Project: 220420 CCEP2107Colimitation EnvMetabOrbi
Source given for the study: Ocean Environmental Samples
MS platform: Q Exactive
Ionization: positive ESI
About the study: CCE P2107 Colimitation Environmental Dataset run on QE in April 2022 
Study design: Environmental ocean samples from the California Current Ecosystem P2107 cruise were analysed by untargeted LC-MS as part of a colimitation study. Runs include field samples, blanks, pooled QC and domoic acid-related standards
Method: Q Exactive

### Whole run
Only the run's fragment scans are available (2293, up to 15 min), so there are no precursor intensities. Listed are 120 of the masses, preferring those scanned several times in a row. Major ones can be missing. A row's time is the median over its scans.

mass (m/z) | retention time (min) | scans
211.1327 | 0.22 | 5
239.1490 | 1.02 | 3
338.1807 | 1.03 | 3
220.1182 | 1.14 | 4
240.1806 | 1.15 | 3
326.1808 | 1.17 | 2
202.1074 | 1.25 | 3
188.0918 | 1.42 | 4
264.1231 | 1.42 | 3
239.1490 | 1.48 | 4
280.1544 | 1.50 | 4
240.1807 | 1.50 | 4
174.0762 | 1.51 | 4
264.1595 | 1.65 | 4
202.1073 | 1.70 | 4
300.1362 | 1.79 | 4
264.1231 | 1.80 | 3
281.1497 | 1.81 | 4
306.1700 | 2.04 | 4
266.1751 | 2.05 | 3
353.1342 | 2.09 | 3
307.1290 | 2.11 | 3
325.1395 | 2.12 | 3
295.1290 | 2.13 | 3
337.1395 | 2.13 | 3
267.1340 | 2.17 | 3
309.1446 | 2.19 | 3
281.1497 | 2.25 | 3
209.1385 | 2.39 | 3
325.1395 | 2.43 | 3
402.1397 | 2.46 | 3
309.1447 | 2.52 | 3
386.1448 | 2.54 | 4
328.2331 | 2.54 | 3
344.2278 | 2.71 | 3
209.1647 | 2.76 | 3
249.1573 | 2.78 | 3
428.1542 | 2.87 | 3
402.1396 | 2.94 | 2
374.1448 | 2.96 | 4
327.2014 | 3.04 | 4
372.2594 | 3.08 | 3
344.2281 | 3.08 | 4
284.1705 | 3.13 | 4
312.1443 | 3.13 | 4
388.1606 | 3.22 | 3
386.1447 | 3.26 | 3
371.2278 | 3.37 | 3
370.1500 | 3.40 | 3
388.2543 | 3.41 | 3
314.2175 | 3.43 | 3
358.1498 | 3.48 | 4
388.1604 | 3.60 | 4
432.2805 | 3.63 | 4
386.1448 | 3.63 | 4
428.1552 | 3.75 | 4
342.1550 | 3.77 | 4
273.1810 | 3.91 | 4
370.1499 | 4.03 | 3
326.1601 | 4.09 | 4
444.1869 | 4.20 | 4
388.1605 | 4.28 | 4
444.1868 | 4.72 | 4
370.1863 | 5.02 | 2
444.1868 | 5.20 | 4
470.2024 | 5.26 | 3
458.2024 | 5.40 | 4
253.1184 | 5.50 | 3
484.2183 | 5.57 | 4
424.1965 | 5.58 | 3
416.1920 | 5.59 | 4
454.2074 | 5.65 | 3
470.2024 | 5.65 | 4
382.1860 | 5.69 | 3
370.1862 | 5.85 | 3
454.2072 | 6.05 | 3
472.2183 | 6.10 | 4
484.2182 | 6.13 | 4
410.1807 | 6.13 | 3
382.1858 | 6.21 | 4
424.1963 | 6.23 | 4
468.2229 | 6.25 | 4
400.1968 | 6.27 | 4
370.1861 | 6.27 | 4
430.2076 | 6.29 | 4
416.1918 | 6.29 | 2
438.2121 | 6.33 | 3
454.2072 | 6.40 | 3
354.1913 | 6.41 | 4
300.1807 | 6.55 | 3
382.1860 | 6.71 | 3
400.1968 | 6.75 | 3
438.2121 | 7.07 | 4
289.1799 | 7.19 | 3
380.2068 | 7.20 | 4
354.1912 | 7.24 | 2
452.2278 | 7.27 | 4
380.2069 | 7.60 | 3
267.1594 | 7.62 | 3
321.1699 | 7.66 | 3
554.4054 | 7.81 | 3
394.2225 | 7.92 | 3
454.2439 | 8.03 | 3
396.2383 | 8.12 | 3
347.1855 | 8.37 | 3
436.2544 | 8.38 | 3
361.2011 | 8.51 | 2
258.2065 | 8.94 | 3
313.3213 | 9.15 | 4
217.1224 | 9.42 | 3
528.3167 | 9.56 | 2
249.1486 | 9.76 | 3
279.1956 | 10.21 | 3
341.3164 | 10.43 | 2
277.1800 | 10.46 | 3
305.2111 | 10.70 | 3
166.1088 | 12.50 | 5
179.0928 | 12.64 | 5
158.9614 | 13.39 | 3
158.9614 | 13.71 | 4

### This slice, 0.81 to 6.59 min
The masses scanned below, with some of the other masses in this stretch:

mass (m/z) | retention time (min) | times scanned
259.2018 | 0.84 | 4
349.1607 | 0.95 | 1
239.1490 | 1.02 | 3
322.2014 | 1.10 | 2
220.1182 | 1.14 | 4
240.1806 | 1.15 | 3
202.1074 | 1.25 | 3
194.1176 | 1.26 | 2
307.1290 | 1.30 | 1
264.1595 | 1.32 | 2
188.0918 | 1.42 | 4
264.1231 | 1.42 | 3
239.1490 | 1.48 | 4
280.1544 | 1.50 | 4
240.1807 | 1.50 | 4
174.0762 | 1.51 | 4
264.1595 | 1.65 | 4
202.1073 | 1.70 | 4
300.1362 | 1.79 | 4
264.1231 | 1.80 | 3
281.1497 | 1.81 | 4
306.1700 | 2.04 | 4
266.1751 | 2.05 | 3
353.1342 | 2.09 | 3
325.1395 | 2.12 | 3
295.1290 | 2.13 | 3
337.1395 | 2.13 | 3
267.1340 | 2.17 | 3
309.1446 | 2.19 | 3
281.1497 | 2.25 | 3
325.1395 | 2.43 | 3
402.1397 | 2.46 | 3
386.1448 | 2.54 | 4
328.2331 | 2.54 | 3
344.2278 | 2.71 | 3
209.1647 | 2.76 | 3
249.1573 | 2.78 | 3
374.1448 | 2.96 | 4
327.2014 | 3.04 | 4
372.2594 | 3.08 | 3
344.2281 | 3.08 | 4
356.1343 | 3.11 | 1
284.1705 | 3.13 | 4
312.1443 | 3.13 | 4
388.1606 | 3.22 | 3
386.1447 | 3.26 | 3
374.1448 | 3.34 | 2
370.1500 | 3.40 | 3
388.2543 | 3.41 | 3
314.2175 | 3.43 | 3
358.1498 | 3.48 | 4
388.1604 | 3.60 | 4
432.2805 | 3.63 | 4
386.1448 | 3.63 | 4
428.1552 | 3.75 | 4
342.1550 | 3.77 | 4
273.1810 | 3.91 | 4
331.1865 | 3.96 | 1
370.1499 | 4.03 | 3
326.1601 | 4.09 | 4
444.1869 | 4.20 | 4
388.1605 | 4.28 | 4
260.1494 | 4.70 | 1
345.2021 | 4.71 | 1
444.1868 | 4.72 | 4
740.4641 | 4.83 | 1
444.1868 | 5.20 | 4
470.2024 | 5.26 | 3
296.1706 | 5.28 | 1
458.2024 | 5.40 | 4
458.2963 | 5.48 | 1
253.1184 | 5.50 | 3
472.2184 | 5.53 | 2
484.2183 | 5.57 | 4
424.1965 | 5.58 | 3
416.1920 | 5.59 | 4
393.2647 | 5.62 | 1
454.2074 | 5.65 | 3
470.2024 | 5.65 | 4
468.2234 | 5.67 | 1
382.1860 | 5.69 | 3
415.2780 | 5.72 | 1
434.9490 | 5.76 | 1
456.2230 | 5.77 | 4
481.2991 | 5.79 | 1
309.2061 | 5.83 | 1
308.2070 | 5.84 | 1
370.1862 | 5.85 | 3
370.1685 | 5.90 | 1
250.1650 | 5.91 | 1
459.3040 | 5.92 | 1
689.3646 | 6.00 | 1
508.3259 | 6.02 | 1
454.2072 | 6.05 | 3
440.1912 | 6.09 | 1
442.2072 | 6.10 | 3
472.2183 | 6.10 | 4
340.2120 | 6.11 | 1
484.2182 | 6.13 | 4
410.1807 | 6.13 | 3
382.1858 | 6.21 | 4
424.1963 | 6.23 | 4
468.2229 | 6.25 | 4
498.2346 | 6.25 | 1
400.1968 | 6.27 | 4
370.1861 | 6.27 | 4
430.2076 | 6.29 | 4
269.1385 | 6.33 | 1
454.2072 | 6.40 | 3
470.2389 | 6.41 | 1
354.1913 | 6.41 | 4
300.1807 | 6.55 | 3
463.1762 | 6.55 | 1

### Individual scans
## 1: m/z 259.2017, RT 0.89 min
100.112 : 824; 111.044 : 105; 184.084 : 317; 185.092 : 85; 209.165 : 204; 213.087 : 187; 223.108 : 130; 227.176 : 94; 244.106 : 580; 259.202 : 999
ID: The ion is C13H27N2O3+. This scan alone may not settle the call.

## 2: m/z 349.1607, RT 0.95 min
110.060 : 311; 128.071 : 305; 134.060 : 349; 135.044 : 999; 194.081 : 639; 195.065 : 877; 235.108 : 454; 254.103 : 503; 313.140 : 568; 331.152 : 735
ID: Likely formula C14H24N2O8 ([M+H]+, ion C14H25N2O8+). Estimated probability 0.91.
Assigned peaks:
313.140 C14H21N2O6+ loss of 2 H2O
254.103 C12H16NO5+
235.108 C12H15N2O3+
135.044 C8H7O2+
134.060 C8H8NO+
128.071 C6H10NO2+
110.060 C6H8NO+

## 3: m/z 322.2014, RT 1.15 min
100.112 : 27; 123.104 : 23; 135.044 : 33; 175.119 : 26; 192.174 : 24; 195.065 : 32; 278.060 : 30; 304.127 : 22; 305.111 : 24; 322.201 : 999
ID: The ion is C18H28NO4+. Estimated probability 0.92.
Assigned peaks:
322.201 precursor
195.065 C10H11O4+
192.174 C13H22N+
135.044 C8H7O2+
100.112 C6H14N+

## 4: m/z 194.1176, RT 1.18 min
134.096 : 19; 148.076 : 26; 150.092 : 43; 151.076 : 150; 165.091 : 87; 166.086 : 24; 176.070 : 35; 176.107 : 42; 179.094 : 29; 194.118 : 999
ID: The ion is C11H16NO2+. Estimated probability 0.99.
Assigned peaks:
194.118 precursor
179.094 C10H13NO2+•
176.107 C11H14NO+ loss of H2O
166.086 C9H12NO2+ loss of C2H4
165.091 C10H13O2+ loss of CH3N
151.076 C9H11O2+ loss of C2H5N
150.092 C9H12NO+ loss of C2H4O
148.076 C9H10NO+ loss of C2H6O
134.096 C9H12N+ loss of C2H4O2

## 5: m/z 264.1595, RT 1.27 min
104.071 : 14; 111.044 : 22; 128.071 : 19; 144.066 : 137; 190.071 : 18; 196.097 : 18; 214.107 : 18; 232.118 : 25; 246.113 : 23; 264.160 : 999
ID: The ion is C15H22NO3+. Estimated probability 0.95.
Assigned peaks:
264.160 precursor
196.097 C10H14NO3+ loss of C5H8
144.066 C6H10NO3+
128.071 C6H10NO2+
111.044 C6H7O2+
104.071 C4H10NO2+

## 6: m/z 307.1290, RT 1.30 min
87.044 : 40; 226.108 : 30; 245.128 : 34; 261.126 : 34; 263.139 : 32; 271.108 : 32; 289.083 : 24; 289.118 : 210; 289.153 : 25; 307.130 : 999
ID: Likely formula C15H18N2O5 ([M+H]+, ion C15H19N2O5+). Estimated probability 0.71.
Assigned peaks:
307.130 precursor
289.118 C15H17N2O4+ loss of H2O
271.108 C15H15N2O3+ loss of 2 H2O
263.139 C14H19N2O3+ loss of CO2
245.128 C14H17N2O2+ loss of CH2O3
226.108 C11H16NO4+ loss of C4H3NO
87.044 C4H7O2+

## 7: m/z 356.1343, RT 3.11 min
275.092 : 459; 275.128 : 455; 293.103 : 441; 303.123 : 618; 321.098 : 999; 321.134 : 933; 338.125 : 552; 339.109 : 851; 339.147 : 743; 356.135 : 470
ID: The ion is C16H22NO8+. Estimated probability 0.94.
Assigned peaks:
356.135 precursor
321.098 C16H17O7+ loss of H2O + NH3
275.092 C15H15O5+

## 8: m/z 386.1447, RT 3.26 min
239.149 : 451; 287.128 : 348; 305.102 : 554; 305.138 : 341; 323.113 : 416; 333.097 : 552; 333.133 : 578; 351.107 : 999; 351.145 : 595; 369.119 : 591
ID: Likely formula C17H20O9 ([M+NH4]+, ion C17H24NO9+). Estimated probability 0.95.
Assigned peaks:
369.119 C17H21O9+ loss of NH3
351.107 C17H19O8+ loss of H2O + NH3
333.097 C17H17O7+ loss of 2 H2O + NH3
323.113 C16H19O7+ loss of CH5NO2
305.102 C16H17O6+

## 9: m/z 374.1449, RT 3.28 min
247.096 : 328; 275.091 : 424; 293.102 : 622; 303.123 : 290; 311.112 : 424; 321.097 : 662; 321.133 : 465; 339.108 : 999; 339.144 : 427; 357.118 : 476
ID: Likely formula C16H20O9 ([M+NH4]+, ion C16H24NO9+). Estimated probability 0.99.
Assigned peaks:
357.118 C16H21O9+ loss of NH3
339.108 C16H19O8+ loss of H2O + NH3
321.097 C16H17O7+ loss of 2 H2O + NH3
311.112 C15H19O7+ loss of CH5NO2
293.102 C15H17O6+
275.091 C15H15O5+
247.096 C14H15O4+

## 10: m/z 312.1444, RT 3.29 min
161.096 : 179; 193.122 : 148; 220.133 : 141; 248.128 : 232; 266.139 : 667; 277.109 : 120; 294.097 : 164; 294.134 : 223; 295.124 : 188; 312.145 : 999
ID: Likely formula C15H21NO6 ([M+H]+, ion C15H22NO6+). Estimated probability 0.77.
Assigned peaks:
312.145 precursor
294.134 C15H20NO5+ loss of H2O
266.139 C14H20NO4+ loss of CH2O2
248.128 C14H18NO3+ loss of CH2O2 + H2O
220.133 C13H18NO2+ loss of C2H4O4
193.122 C12H17O2+
161.096 C11H13O+

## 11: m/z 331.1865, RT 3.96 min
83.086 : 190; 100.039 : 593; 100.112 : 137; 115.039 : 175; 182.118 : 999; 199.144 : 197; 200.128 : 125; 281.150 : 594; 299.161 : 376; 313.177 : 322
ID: Likely formula C15H26N2O6 ([M+H]+, ion C15H27N2O6+). Estimated probability 0.98.
Assigned peaks:
313.177 C15H25N2O5+ loss of H2O
299.161 C14H23N2O5+ loss of CH4O
281.150 C14H21N2O4+
200.128 C10H18NO3+
199.144 C10H19N2O2+
182.118 C10H16NO2+
115.039 C5H7O3+
100.112 C6H14N+
100.039 C4H6NO2+
83.086 C6H11+

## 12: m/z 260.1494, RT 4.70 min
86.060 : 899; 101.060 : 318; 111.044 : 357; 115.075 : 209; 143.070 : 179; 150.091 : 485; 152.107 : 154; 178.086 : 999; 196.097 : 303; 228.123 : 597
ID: The ion is C12H22NO5+. Estimated probability 1.00.
Assigned peaks:
228.123 C11H18NO4+ loss of CH4O
196.097 C10H14NO3+
178.086 C10H12NO2+
152.107 C9H14NO+
150.091 C9H12NO+
143.070 C7H11O3+
115.075 C6H11O2+
111.044 C6H7O2+
101.060 C5H9O2+
86.060 C4H8NO+

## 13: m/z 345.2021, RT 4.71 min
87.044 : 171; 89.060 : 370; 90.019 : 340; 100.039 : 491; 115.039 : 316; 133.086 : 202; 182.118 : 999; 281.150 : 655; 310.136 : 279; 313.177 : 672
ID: [M+H]+ of C16H28N2O6; best candidate, uncertain: COC(=O)CCC(=O)NCCCCCCNC(=O)CCC(=O)OC. Estimated probability 0.63.
Structure candidates for C16H28N2O6 [M+H]+, most likely first:
COC(=O)CCC(=O)NCCCCCCNC(=O)CCC(=O)OC: 0.63
not listed: 0.37
Assigned peaks:
313.177 C15H25N2O5+ loss of CH4O
281.150 C14H21N2O4+
182.118 C10H16NO2+
133.086 C6H13O3+
115.039 C5H7O3+
100.039 C4H6NO2+
90.019 C2H4NO3+
89.060 C4H9O2+
87.044 C4H7O2+

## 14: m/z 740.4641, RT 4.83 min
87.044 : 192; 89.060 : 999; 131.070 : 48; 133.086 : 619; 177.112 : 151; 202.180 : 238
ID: The ion is C32H70NO17+. Estimated probability 0.91. Likely class: Organooxygen compounds.
Assigned peaks:
202.180 C11H24NO2+
177.112 C8H17O4+
133.086 C6H13O3+
131.070 C6H11O3+
89.060 C4H9O2+
87.044 C4H7O2+

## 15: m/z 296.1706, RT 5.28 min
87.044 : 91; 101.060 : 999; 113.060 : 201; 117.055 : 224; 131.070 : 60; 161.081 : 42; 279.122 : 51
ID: Likely formula C12H22O7 ([M+NH4]+, ion C12H26NO7+). Estimated probability 0.96.
Assigned peaks:
161.081 C7H13O4+
131.070 C6H11O3+
117.055 C5H9O3+
113.060 C6H9O2+
101.060 C5H9O2+
87.044 C4H7O2+

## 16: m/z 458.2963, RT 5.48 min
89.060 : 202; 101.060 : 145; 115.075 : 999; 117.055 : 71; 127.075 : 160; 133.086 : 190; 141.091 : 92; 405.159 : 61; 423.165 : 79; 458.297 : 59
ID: Likely formula C20H40O10 ([M+NH4]+, ion C20H44NO10+). Estimated probability 0.94.
Assigned peaks:
458.297 precursor
141.091 C8H13O2+
133.086 C6H13O3+
127.075 C7H11O2+
117.055 C5H9O3+
115.075 C6H11O2+
101.060 C5H9O2+
89.060 C4H9O2+

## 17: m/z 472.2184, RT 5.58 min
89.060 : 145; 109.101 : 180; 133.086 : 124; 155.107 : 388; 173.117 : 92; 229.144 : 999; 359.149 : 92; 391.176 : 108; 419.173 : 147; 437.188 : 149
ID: Likely formula C22H30O10 ([M+NH4]+, ion C22H34NO10+). This scan alone may not settle the call. Estimated probability 0.91.
Assigned peaks:
391.176 C21H27O7+
359.149 C20H23O6+
229.144 C12H21O4+
173.117 C9H17O3+
155.107 C9H15O2+
133.086 C6H13O3+
109.101 C8H13+
89.060 C4H9O2+

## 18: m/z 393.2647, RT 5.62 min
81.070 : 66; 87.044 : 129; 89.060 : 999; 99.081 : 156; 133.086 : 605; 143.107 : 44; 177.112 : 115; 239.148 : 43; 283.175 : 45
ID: Low-mass fragments fit 133.086 C6H13O3+, 99.081 C6H11O+, 89.060 C4H9O2+, 87.044 C4H7O2+, 81.070 C6H9+. Formula candidates: C23H37O5+ 0.38. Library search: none. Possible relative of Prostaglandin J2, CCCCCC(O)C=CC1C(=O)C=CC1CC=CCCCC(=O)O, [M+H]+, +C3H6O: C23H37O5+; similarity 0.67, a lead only.

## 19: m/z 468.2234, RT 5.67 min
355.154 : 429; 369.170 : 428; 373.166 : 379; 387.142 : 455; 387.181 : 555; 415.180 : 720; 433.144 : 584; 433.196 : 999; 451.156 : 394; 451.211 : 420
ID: Likely formula C23H30O9 ([M+NH4]+, ion C23H34NO9+).

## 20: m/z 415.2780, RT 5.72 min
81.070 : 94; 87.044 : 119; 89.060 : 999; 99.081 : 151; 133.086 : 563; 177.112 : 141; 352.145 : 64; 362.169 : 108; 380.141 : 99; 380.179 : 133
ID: Low-mass fragments fit 133.086 C6H13O3+, 99.081 C6H11O+, 89.060 C4H9O2+, 87.044 C4H7O2+, 81.070 C6H9+. No formula scored well. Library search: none.

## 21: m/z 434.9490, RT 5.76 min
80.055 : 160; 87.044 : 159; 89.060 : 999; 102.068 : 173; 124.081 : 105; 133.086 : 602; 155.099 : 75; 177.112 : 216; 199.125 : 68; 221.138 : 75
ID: Low-mass fragments fit 133.086 C6H13O3+, 89.060 C4H9O2+, 87.044 C4H7O2+. No formula scored well. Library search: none.

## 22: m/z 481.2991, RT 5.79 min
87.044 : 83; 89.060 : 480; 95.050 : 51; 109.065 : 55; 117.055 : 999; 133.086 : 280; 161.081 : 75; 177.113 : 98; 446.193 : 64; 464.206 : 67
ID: Low-mass fragments fit 161.081 C7H13O4+, 133.086 C6H13O3+, 117.055 C5H9O3+, 109.065 C7H9O+, 95.050 C6H7O+, 89.060 C4H9O2+, 87.044 C4H7O2+. No formula scored well. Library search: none.

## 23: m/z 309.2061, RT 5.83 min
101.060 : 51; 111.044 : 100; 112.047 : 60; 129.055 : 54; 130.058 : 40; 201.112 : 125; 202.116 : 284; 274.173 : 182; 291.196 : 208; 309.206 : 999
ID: Tentative composition C18H29O4+. This spectrum alone may not be enough to confirm it.

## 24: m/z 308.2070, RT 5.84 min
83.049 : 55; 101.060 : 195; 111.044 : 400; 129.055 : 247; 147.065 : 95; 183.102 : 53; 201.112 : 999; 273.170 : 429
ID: The ion is C14H30NO6+. Estimated probability 0.99. Likely class: Fatty Acyls.
Assigned peaks:
273.170 C14H25O5+ loss of H2O + NH3
147.065 C6H11O4+
129.055 C6H9O3+
111.044 C6H7O2+
101.060 C5H9O2+
83.049 C5H7O+

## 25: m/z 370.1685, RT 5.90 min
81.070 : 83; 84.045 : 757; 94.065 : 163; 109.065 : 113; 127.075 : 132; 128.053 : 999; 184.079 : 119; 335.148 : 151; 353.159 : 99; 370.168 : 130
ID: Likely formula C18H27NO5S ([M+H]+, ion C18H28NO5S+). Estimated probability 0.81.
Assigned peaks:
370.168 precursor
184.079 C9H14NOS+
128.053 C6H10NS+
127.075 C7H11O2+
109.065 C7H9O+
94.065 C6H8N+
84.045 C4H6NO+
81.070 C6H9+

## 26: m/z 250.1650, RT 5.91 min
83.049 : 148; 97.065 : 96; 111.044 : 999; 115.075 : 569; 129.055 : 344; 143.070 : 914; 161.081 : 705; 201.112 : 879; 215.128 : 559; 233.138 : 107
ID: Likely formula C11H20O5 ([M+NH4]+, ion C11H24NO5+). Estimated probability 0.95.
Structure candidates for C11H20O5 [M+NH4]+, most likely first:
7-(4-hydroxybutoxy)-7-oxoheptanoic acid, O=C(O)CCCCCC(=O)OCCCCO: 0.11
6-O-(4-hydroxybutyl) 1-O-methyl hexanedioate, COC(=O)CCCCC(=O)OCCCCO: 0.08
not listed: 0.81
Assigned peaks:
233.138 C11H21O5+ loss of NH3
215.128 C11H19O4+ loss of H2O + NH3
201.112 C10H17O4+
161.081 C7H13O4+ loss of C4H11NO
129.055 C6H9O3+
115.075 C6H11O2+
111.044 C6H7O2+
97.065 C6H9O+
83.049 C5H7O+

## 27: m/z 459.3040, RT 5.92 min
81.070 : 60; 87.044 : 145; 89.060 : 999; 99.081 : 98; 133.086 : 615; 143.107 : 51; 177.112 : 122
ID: Low-mass fragments fit 143.107 C8H15O2+, 133.086 C6H13O3+, 99.081 C6H11O+, 89.060 C4H9O2+, 87.044 C4H7O2+, 81.070 C6H9+. No formula scored well. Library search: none.

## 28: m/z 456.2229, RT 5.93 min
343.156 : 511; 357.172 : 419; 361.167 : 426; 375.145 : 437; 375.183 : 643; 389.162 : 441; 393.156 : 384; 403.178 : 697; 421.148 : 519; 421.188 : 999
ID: The ion is C22H34NO9+. This scan alone may not settle the call.

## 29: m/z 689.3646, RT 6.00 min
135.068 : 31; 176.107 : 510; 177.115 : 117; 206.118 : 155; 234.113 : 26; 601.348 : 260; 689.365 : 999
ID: Formula candidates: C36H53N2O11+ 0.29. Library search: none.

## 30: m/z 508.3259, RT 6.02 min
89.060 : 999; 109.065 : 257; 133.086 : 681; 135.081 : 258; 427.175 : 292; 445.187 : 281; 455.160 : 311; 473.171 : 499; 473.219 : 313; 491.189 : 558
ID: Low-mass fragments fit 135.081 C9H11O+, 133.086 C6H13O3+, 109.065 C7H9O+, 89.060 C4H9O2+. No formula scored well. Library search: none.

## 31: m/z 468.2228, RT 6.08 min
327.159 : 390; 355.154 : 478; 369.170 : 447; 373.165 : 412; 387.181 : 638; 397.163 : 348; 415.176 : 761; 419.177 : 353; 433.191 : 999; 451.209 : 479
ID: The ion is C23H34NO9+. Estimated probability 0.99.
Assigned peaks:
415.176 C23H27O7+ loss of 2 H2O + NH3
387.181 C22H27O6+
373.165 C21H25O6+
369.170 C22H25O5+
355.154 C21H23O5+
327.159 C20H23O4+

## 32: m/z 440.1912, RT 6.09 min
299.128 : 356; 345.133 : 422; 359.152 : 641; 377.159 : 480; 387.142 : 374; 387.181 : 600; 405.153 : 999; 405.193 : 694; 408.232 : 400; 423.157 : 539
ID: Likely formula C21H26O9 ([M+NH4]+, ion C21H30NO9+). Estimated probability 0.95.
Assigned peaks:
377.159 C20H25O7+ loss of CH5NO2
345.133 C19H21O6+
299.128 C18H19O4+

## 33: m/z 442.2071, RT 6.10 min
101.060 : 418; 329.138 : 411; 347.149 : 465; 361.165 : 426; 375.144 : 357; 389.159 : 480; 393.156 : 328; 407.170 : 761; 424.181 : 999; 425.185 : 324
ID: Likely formula C21H28O9 ([M+NH4]+, ion C21H32NO9+). Estimated probability 0.96.
Assigned peaks:
407.170 C21H27O8+ loss of H2O + NH3
389.159 C21H25O7+ loss of 2 H2O + NH3
375.144 C20H23O7+
361.165 C20H25O6+
347.149 C19H23O6+
329.138 C19H21O5+
101.060 C5H9O2+

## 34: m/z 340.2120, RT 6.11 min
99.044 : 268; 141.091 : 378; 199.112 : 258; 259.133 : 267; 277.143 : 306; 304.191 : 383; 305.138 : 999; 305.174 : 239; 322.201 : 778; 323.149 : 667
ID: The ion is C18H30NO5+. Estimated probability 0.99.
Assigned peaks:
322.201 C18H28NO4+ loss of H2O
305.174 C18H25O4+ loss of H2O + NH3
304.191 C18H26NO3+ loss of 2 H2O
277.143 C16H21O4+
259.133 C16H19O3+
141.091 C8H13O2+
99.044 C5H7O2+

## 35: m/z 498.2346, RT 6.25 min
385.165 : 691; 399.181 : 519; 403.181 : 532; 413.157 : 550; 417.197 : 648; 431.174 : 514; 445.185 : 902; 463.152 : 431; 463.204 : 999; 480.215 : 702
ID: Likely formula C24H32O10 ([M+NH4]+, ion C24H36NO10+). Estimated probability 0.92.
Assigned peaks:
445.185 C24H29O8+ loss of 2 H2O + NH3
399.181 C23H27O6+
385.165 C22H25O6+

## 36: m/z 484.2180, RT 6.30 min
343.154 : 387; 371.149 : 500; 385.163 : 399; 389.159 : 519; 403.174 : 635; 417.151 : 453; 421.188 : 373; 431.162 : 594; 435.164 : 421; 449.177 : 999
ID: Likely formula C23H30O10 ([M+NH4]+, ion C23H34NO10+). Estimated probability 0.96.
Assigned peaks:
403.174 C22H27O7+
389.159 C21H25O7+
371.149 C21H23O6+
343.154 C20H23O5+

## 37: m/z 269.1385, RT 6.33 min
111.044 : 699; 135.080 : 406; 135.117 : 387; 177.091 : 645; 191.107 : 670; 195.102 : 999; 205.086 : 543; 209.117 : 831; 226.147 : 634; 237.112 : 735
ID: The ion is C14H21O5+. This scan alone may not settle the call. Estimated probability 0.98.
Assigned peaks:
237.112 C13H17O4+ loss of CH4O
209.117 C12H17O3+ loss of C2H4O2
205.086 C12H13O3+
195.102 C11H15O3+ loss of C3H6O2
191.107 C12H15O2+ loss of C2H6O3
177.091 C11H13O2+ loss of C3H8O3
135.117 C10H15+
135.080 C9H11O+
111.044 C6H7O2+

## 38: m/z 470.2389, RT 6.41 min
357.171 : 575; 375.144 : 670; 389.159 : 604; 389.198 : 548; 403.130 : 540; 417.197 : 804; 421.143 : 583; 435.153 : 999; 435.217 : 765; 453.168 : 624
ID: The ion is C23H36NO9+.

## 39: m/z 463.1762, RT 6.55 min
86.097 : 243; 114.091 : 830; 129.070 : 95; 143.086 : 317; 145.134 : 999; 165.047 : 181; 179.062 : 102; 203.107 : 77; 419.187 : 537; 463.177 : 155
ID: Precursor loses CO2 to 419.187. Low-mass fragments fit 145.134 C7H17N2O+, 143.086 C11H11+, 129.070 C10H9+, 114.091 C6H12NO+, 86.097 C5H12N+. No formula scored well. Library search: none.

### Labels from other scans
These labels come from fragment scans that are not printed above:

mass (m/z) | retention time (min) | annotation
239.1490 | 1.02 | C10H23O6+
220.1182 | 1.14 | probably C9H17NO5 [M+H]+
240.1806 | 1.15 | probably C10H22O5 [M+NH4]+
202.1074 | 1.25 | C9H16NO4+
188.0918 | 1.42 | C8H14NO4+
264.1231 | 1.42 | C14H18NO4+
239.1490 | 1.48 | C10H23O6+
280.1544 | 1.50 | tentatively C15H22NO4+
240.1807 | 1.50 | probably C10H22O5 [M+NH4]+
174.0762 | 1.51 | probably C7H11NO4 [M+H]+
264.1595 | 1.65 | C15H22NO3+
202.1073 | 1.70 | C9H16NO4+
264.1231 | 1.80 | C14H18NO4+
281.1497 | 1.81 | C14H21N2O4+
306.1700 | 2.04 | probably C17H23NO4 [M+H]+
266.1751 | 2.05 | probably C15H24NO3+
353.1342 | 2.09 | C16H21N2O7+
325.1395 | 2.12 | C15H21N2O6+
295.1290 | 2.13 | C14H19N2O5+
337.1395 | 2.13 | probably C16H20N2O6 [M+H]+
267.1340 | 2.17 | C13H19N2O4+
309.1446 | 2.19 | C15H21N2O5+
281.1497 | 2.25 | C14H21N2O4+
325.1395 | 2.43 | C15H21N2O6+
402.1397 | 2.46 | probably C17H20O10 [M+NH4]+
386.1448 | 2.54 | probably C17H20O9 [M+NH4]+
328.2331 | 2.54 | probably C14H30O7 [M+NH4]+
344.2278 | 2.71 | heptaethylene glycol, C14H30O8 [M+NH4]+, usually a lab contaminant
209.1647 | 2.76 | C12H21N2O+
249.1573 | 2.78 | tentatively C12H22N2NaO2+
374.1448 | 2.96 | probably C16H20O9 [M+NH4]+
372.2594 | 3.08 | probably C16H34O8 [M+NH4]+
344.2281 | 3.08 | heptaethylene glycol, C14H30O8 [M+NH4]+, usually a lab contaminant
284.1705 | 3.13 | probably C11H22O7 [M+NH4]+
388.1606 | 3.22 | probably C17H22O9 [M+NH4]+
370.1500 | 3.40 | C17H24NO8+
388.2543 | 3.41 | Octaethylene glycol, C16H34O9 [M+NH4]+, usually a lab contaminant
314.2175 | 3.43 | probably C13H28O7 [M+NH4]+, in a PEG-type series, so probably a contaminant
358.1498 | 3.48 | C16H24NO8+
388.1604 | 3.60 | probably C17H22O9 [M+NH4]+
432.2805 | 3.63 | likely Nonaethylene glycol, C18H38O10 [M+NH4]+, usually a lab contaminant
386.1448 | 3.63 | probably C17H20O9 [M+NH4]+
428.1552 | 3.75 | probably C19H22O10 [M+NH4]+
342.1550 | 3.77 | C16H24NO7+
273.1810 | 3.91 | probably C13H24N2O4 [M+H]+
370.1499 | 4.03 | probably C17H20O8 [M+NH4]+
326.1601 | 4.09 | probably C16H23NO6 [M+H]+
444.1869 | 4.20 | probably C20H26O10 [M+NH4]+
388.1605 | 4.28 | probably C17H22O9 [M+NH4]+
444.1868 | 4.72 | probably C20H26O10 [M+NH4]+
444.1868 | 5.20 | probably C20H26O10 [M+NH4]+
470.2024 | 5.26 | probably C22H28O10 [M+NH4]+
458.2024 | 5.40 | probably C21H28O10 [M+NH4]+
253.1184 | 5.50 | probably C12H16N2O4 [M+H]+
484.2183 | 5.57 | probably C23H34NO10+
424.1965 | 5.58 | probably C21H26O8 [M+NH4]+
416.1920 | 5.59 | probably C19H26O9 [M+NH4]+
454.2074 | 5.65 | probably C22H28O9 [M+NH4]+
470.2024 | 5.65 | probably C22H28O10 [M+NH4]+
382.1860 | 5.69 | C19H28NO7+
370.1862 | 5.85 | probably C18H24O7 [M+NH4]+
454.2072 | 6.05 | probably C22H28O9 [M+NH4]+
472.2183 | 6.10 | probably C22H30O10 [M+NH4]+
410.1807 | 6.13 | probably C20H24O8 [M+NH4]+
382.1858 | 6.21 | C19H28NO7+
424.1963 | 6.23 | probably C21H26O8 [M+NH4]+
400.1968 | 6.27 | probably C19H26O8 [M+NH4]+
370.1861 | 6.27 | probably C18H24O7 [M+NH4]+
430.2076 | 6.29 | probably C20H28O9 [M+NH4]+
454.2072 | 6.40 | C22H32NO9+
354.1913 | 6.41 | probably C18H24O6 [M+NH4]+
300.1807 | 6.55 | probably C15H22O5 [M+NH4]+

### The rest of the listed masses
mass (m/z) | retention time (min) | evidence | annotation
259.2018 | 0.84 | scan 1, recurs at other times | probably C13H27N2O3+ (perhaps background, or a peak's tail)
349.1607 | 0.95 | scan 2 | probably C14H24N2O8 [M+H]+
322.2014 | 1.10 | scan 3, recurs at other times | C18H28NO4+ (perhaps background, or a peak's tail)
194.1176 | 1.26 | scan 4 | C11H16NO2+
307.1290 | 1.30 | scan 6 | probably C15H18N2O5 [M+H]+
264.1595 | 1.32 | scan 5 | C15H22NO3+
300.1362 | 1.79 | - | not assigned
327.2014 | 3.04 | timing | probably [M+H]+ of the molecule that gives 344.2281 (heptaethylene glycol), usually a lab contaminant
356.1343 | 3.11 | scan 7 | C16H22NO8+
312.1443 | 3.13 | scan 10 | probably C15H21NO6 [M+H]+
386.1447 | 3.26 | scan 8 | probably C17H20O9 [M+NH4]+
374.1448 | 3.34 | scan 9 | probably C16H20O9 [M+NH4]+
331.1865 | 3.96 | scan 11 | probably C15H26N2O6 [M+H]+
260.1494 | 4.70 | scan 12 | C12H22NO5+
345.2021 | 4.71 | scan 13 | tentatively COC(=O)CCC(=O)NCCCCCCNC(=O)CCC(=O)OC, C16H28N2O6 [M+H]+, usually a lab contaminant
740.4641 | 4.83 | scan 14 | C32H70NO17+, in a PEG-type series, so probably a contaminant
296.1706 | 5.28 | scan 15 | probably C12H22O7 [M+NH4]+
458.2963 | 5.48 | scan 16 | probably C20H40O10 [M+NH4]+
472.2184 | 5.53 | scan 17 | probably C22H30O10 [M+NH4]+
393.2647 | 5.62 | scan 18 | not assigned
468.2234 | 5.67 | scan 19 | probably C23H30O9 [M+NH4]+
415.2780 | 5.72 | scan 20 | not assigned
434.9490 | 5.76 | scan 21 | not assigned
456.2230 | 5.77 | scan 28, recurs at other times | probably C22H34NO9+ (perhaps background, or a peak's tail)
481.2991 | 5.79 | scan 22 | not assigned
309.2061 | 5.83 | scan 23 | tentatively C18H29O4+
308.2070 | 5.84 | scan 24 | C14H30NO6+
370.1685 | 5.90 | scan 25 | probably C18H27NO5S [M+H]+
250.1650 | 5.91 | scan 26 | probably C11H20O5 [M+NH4]+
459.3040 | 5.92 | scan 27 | not assigned
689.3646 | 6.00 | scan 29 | not assigned
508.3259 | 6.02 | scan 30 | not assigned
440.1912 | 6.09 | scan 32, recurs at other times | probably C21H26O9 [M+NH4]+ (perhaps background, or a peak's tail)
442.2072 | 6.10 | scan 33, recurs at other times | probably C21H28O9 [M+NH4]+ (perhaps background, or a peak's tail)
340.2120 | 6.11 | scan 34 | C18H30NO5+
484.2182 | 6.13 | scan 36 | probably C23H30O10 [M+NH4]+
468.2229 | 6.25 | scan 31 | C23H34NO9+
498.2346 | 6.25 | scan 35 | probably C24H32O10 [M+NH4]+
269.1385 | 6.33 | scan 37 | probably C14H21O5+
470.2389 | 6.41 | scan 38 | probably C23H36NO9+
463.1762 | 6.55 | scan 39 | not assigned

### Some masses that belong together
- At 3.08 min, 2 masses probably come from one molecule, heptaethylene glycol (C14H30O8), usually a lab contaminant: 344.2281 [M+NH4]+ and 327.2014 [M+H]+.